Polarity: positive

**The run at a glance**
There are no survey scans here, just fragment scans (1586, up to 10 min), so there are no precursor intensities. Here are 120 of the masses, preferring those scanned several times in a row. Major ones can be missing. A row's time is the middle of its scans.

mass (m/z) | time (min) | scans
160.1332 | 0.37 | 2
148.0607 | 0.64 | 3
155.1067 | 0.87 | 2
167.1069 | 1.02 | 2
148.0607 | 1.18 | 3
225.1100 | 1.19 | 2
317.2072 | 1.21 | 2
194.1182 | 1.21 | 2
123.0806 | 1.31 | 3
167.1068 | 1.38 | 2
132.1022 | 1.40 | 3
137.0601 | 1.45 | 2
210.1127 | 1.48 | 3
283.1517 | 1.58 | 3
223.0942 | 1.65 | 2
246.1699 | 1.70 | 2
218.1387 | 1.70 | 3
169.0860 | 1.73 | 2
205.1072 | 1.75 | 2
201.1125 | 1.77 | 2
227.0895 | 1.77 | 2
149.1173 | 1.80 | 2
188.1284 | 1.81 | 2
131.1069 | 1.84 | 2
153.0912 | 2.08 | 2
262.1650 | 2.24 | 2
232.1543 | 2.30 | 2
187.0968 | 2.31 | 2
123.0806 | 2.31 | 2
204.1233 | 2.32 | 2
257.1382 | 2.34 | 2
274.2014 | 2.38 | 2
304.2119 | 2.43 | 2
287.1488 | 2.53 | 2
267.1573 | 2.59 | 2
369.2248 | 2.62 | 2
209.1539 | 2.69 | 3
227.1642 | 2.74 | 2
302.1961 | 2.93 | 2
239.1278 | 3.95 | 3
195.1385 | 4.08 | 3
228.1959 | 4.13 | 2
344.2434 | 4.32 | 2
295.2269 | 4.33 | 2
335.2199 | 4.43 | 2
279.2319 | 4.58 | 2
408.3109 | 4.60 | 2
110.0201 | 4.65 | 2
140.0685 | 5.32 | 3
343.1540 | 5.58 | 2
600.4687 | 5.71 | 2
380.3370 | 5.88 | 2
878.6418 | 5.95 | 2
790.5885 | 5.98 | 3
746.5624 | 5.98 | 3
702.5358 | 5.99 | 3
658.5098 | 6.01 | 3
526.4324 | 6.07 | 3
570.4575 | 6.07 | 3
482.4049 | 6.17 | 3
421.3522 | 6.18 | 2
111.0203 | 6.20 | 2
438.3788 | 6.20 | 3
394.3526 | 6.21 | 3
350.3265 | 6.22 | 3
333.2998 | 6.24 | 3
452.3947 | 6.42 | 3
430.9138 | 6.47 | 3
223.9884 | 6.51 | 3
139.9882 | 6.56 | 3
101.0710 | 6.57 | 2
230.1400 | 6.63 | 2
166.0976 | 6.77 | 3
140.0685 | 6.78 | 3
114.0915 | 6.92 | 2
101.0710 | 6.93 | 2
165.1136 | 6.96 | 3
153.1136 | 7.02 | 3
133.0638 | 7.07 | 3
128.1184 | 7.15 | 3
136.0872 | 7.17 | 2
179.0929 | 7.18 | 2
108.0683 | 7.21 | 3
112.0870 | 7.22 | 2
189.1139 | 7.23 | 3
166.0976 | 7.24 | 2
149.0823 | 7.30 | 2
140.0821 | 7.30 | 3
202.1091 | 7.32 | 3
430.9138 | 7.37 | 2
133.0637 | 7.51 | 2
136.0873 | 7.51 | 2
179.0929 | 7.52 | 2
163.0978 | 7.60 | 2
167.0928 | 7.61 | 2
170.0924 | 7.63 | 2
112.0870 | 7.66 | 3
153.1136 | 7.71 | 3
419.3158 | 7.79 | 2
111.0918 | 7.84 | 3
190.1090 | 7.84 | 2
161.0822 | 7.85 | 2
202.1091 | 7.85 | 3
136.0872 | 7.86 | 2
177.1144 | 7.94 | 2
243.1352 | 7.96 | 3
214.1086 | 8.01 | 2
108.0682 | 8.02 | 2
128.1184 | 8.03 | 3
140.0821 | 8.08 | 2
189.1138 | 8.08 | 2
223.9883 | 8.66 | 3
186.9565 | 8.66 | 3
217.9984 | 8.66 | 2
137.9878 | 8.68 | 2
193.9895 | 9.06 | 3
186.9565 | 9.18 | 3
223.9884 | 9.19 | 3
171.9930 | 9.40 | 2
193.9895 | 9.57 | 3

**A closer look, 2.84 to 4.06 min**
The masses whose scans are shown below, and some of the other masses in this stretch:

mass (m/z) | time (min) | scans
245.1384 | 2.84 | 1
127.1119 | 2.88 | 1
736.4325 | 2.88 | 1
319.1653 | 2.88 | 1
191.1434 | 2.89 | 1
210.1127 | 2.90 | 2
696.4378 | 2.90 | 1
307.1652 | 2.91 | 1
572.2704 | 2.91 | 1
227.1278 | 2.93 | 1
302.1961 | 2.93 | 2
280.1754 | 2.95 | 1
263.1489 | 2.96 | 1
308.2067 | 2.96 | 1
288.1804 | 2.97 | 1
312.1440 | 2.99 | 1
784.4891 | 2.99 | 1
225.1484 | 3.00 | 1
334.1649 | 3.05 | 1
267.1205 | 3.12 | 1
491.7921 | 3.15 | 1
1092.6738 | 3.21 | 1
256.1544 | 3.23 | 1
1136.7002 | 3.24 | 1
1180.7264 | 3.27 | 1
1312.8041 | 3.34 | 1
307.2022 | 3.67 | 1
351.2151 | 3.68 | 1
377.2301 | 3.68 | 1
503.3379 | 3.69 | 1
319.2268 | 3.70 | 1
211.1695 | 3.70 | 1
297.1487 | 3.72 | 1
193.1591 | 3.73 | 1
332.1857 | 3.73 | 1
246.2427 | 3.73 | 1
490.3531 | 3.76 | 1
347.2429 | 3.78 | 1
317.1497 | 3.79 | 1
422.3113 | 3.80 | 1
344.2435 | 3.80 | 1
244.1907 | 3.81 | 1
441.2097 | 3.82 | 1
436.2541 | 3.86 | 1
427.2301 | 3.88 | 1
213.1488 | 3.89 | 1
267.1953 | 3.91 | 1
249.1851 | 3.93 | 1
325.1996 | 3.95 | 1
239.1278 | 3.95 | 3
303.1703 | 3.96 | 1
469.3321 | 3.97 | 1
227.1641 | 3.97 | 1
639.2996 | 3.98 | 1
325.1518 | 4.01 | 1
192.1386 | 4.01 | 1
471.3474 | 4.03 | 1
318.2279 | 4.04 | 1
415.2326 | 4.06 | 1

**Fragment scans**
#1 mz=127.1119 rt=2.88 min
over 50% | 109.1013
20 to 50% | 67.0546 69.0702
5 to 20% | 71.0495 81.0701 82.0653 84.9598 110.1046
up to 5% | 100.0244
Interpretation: Composition C8H15O+; not identified further. Estimated probability 1.00.
Chance of each structure for C8H14O [M+H]+: 0.17 sulcatone, CC(=O)CCC=C(C)C; 0.05 5-Octen-2-one, CCC=CCCC(C)=O; 0.05 5-Methyl-5-hepten-2-one, CC=C(C)CCC(C)=O; 0.73 none of these

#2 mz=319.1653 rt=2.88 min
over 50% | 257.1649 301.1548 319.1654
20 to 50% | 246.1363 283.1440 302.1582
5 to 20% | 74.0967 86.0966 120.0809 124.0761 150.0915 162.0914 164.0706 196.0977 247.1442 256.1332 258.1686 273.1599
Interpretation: Ion C17H23N2O4+, likely [M+H]+ of C17H22N2O4; structure open. Estimated probability 0.90.

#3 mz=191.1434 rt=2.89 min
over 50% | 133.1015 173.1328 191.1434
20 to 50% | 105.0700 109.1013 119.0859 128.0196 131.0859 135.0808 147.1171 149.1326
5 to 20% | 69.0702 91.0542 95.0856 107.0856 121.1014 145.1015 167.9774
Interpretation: Composition C13H19O+; not identified further. Estimated probability 1.00.

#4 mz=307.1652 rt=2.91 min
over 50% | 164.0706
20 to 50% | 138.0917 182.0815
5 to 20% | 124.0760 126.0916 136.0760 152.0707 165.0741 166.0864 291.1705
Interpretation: Composition C16H23N2O4+; not identified further. Estimated probability 0.99.

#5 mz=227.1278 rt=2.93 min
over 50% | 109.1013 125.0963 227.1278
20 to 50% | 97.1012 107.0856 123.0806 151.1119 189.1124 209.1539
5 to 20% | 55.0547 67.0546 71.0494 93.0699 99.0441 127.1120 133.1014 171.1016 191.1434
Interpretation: Composition C12H19O4+; not identified further. Possibly formed in the source. Estimated probability 1.00.

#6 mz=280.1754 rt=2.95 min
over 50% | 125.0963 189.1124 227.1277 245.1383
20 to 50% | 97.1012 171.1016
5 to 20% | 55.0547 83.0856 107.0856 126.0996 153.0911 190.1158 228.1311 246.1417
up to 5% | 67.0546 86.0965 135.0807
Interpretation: Ion C12H26NO6+, likely [M+NH4]+ of C12H22O6; structure open. Estimated probability 1.00.

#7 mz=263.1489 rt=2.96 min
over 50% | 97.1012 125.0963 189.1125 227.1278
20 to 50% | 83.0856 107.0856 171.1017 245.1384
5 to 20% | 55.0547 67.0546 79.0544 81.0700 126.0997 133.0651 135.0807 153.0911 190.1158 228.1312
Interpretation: Comes out with scan 6, and the two masses fit one molecule, C12H22O6, as [M+NH4]+ there and [M+H]+ here. Level 3: C12H22O6 | [M+H]+ | MG 9:1;O2 or isomer. Class: monoacylglycerol.

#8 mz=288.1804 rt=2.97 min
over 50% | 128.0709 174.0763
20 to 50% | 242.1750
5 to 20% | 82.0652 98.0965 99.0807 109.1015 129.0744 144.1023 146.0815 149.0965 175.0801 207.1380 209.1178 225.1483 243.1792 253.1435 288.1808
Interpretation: Ion C14H26NO5+, likely [M+H]+ of C14H25NO5; structure open. Estimated probability 0.96.

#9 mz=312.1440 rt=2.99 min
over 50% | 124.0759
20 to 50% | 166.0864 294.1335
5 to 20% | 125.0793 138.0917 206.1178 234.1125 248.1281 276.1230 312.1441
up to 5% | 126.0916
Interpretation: Composition C15H22NO6+; not identified further. Estimated probability 0.99.

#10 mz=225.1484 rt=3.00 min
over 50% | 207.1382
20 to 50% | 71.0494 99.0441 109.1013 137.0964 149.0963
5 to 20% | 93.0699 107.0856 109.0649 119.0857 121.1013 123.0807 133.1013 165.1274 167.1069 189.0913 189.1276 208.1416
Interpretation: Ion C13H21O3+, likely [M+H]+ of C13H20O3; structure open. Estimated probability 0.90.

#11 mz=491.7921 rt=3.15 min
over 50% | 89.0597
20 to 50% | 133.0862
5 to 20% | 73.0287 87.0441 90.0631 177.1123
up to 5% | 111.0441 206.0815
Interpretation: Fragments with one fitting formula: 133.0862 C6H13O3+, 89.0597 C4H9O2+, 87.0441 C4H7O2+, 73.0287 C3H5O2+.

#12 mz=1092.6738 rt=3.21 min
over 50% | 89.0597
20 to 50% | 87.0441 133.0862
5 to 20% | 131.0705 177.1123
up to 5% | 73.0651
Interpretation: Likely OCCOCCOCCOCCOCCOCCOCCOCCOCCOCCOCCOCCOCCOCCOCCOCCOCCOCCOCCOCCOCCOCCOCCOCCO (C48H98O25, [M+NH4]+). Estimated probability 0.71.
Chance of each structure for C48H98O25 [M+NH4]+: 0.71 OCCOCCOCCOCCOCCOCCOCCOCCOCCOCCOCCOCCOCCOCCOCCOCCOCCOCCOCCOCCOCCOCCOCCOCCO; 0.29 none of these

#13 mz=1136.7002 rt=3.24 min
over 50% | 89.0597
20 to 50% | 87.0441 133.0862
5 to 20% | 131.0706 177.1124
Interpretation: [M+NH4]+ of C50H102O26; best candidate, uncertain: OCCOCCOCCOCCOCCOCCOCCOCCOCCOCCOCCOCCOCCOCCOCCOCCOCCOCCOCCOCCOCCOCCOCCOCCOCCO. Estimated probability 0.67.
Chance of each structure for C50H102O26 [M+NH4]+: 0.67 OCCOCCOCCOCCOCCOCCOCCOCCOCCOCCOCCOCCOCCOCCOCCOCCOCCOCCOCCOCCOCCOCCOCCOCCOCCO; 0.33 none of these

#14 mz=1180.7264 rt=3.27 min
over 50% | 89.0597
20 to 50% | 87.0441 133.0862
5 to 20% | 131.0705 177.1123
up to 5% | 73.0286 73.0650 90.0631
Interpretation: [M+NH4]+ of C52H106O27; best candidate, uncertain: OCCOCCOCCOCCOCCOCCOCCOCCOCCOCCOCCOCCOCCOCCOCCOCCOCCOCCOCCOCCOCCOCCOCCOCCOCCOCCO. Estimated probability 0.56.
Chance of each structure for C52H106O27 [M+NH4]+: 0.56 OCCOCCOCCOCCOCCOCCOCCOCCOCCOCCOCCOCCOCCOCCOCCOCCOCCOCCOCCOCCOCCOCCOCCOCCOCCOCCO; 0.44 none of these

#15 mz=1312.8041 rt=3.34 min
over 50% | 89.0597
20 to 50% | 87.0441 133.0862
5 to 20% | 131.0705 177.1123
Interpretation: [M+NH4]+ of C58H118O30; best candidate, uncertain: OCCOCCOCCOCCOCCOCCOCCOCCOCCOCCOCCOCCOCCOCCOCCOCCOCCOCCOCCOCCOCCOCCOCCOCCOCCOCCOCCOCCOCCO. Estimated probability 0.53.
Chance of each structure for C58H118O30 [M+NH4]+: 0.53 OCCOCCOCCOCCOCCOCCOCCOCCOCCOCCOCCOCCOCCOCCOCCOCCOCCOCCOCCOCCOCCOCCOCCOCCOCCOCCOCCOCCOCCO; 0.47 none of these

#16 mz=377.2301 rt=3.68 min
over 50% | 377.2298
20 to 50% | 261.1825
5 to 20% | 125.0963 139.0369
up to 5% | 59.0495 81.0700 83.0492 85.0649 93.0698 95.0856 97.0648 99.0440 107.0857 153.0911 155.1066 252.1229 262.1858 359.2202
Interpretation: Ion C20H34NaO5+, likely [M+Na]+ of C20H34O5; structure open. Estimated probability 0.97.

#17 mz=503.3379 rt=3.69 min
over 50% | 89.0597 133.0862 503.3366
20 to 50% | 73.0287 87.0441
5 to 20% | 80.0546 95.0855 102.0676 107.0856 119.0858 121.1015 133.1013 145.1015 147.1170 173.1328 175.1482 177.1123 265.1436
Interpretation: Composition C30H47O6+; not identified further. Estimated probability 0.99.

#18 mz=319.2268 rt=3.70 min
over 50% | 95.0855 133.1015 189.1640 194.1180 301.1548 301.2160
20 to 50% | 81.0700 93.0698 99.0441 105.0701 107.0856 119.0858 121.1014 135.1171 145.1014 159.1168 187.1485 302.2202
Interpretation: Neutral losses: H2O to 301.2160. Composition C20H31O3+; not identified further. Estimated probability 0.99.

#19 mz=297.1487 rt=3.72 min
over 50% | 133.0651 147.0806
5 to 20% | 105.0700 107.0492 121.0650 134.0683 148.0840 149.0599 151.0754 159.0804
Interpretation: Composition C19H21O3+; not identified further. Estimated probability 1.00.

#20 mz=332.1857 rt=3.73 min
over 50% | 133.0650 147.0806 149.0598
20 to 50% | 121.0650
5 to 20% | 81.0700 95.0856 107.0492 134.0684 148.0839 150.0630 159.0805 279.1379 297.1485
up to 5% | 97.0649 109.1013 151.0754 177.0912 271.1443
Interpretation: Ion C19H26NO4+, likely [M+NH4]+ of C19H22O4; structure open. Estimated probability 1.00. Class: Diarylheptanoids.

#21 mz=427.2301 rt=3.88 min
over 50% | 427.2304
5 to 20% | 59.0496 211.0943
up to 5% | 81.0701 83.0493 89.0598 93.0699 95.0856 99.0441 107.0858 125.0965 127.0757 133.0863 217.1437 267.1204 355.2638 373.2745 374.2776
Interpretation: Ion C20H36NaO8+, likely [M+Na]+ of C20H36O8; structure open. Estimated probability 0.96.

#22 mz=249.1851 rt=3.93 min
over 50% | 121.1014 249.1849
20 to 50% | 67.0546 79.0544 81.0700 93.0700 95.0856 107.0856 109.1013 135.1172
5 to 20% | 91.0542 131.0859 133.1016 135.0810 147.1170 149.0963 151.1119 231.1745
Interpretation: Composition C16H25O2+; not identified further. Estimated probability 1.00.

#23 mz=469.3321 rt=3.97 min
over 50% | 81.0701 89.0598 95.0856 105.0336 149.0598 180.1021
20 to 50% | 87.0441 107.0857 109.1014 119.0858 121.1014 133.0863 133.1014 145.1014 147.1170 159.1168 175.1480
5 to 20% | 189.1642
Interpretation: Composition C30H45O4+; not identified further. Estimated probability 0.96.
Chance of each structure for C30H44O4 [M+H]+: 0.06 CC1(C(=O)O)CCC2(C)CCC3(C)C(=C2C1)CC(=O)C1C2(C)CCC(=O)C(C)(C)C2CCC13C; 0.04 CC1=CCCC(C)=CCOC(=O)C(C)=CCCC(C)=CCCC(C)=CCOC(=O)C(C)=CCC1; 0.03 3,23-Dioxocycloart-24-en-26-oic acid, CC(=CC(=O)CC(C)C1CCC2(C)C3CCC4C(C)(C)C(=O)CCC45CC35CCC12C)C(=O)O; 0.87 none of these

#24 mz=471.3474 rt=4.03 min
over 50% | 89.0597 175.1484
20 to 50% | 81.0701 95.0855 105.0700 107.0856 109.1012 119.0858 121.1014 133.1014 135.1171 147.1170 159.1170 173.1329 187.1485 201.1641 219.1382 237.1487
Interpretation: Ion C30H47O4+, likely [M+H]+ of C30H46O4; structure open. Estimated probability 0.84. Class: Prenol lipids.
Chance of each structure for C30H46O4 [M+H]+: 0.06 CC1=CCC2(CO)CCC3(C)C(=CCC4C5(C)CCC(O)C(C)(C(=O)O)C5CCC43C)C2C1C; 0.05 Lantic acid, CC1CCC2(C(=O)O)CCC3(C)C(=CCC4C56CCC(O)(OC5)C(C)(C)C6CCC43C)C2C1C; 0.05 CC1(C)CCC2(C=O)CCC3(C)C(=CCC4C5(C)CC(O)C(O)C(C)(C=O)C5CCC43C)C2C1; 0.04 C=C(C)C1CCC2(C(=O)O)CCC3(C)C(CCC4C(C)(CCC(=O)O)C(C(=C)C)CCC43C)C12; 0.80 none of these

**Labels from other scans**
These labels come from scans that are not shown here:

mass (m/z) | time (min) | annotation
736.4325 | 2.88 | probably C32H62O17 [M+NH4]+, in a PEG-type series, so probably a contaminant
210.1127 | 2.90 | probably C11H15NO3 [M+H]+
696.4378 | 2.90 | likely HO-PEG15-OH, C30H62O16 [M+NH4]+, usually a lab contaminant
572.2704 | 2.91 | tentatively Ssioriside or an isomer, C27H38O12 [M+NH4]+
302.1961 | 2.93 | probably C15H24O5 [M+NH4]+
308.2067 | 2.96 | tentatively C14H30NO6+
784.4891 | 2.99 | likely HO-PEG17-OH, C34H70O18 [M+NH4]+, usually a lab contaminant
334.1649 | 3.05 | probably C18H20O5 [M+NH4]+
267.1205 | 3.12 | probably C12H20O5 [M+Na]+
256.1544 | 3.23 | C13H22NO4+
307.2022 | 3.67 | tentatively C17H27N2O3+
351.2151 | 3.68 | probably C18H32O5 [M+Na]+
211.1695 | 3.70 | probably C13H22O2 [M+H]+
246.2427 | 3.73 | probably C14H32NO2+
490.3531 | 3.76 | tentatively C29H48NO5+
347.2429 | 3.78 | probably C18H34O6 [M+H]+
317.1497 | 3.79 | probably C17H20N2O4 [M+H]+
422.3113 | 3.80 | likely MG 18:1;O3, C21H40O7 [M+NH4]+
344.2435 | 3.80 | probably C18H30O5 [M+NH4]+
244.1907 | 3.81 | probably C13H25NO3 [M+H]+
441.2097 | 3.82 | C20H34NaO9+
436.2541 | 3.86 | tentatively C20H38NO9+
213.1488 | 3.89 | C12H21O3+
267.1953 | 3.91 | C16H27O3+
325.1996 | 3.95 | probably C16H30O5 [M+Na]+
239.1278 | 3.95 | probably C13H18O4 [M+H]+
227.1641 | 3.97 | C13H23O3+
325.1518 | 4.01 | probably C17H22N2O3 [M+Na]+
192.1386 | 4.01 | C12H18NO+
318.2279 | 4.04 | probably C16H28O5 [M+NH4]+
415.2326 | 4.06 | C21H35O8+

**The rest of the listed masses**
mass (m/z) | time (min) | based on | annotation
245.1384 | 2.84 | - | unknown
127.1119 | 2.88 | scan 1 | C8H15O+
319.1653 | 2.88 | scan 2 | probably C17H22N2O4 [M+H]+
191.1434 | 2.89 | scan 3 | C13H19O+
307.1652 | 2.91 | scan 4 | C16H23N2O4+
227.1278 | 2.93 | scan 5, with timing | probably [M+H-2H2O]+ of the molecule that gives 263.1489 (tentatively MG 9:1;O2 or an isomer)
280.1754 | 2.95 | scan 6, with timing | probably [M+NH4]+ of the molecule that gives 263.1489 (tentatively MG 9:1;O2 or an isomer)
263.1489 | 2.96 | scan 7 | tentatively MG 9:1;O2 or an isomer, C12H22O6 [M+H]+
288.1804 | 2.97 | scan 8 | probably C14H25NO5 [M+H]+
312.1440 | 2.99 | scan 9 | C15H22NO6+
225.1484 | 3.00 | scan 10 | probably C13H20O3 [M+H]+
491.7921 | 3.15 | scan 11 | unknown
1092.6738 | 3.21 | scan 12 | likely OCCOCCOCCOCCOCCOCCOCCOCCOCCOCCOCCOCCOCCOCCOCCOCCOCCOCCOCCOCCOCCOCCOCCOCCO, C48H98O25 [M+NH4]+, usually a lab contaminant
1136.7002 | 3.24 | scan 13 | tentatively OCCOCCOCCOCCOCCOCCOCCOCCOCCOCCOCCOCCOCCOCCOCCOCCOCCOCCOCCOCCOCCOCCOCCOCCOCCO, C50H102O26 [M+NH4]+, usually a lab contaminant
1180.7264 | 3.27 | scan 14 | tentatively OCCOCCOCCOCCOCCOCCOCCOCCOCCOCCOCCOCCOCCOCCOCCOCCOCCOCCOCCOCCOCCOCCOCCOCCOCCOCCO, C52H106O27 [M+NH4]+, usually a lab contaminant
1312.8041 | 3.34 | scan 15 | tentatively OCCOCCOCCOCCOCCOCCOCCOCCOCCOCCOCCOCCOCCOCCOCCOCCOCCOCCOCCOCCOCCOCCOCCOCCOCCOCCOCCOCCOCCO, C58H118O30 [M+NH4]+, usually a lab contaminant
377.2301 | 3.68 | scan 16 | probably C20H34O5 [M+Na]+
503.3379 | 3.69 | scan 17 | C30H47O6+
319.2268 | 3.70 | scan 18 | C20H31O3+
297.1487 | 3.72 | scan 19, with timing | probably [M+H-H2O]+ of the molecule that gives 332.1857 (C19H22O4)
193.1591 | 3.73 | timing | probably [M+H-H2O]+ of the molecule that gives 211.1695 (C13H22O2)
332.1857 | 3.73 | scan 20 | probably C19H22O4 [M+NH4]+
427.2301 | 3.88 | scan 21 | probably C20H36O8 [M+Na]+
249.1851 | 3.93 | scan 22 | C16H25O2+
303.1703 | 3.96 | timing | probably [M+H]+ of the molecule that gives 325.1518 (C17H22N2O3)
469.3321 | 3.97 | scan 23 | C30H45O4+
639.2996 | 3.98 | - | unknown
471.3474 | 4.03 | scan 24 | probably C30H46O4 [M+H]+

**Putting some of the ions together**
- At 2.96 min, 3 masses probably come from one molecule, tentatively MG 9:1;O2 or an isomer (C12H22O6): 263.1489 [M+H]+, 280.1754 [M+NH4]+ and 227.1278 [M+H-2H2O]+.
- At 3.70 min, 2 masses probably come from one molecule, C13H22O2: 211.1695 [M+H]+ and 193.1591 [M+H-H2O]+.
- At 3.73 min, 2 masses probably come from one molecule, C19H22O4: 332.1857 [M+NH4]+ and 297.1487 [M+H-H2O]+.
- At 4.01 min, 2 masses probably come from one molecule, C17H22N2O3: 325.1518 [M+Na]+ and 303.1703 [M+H]+.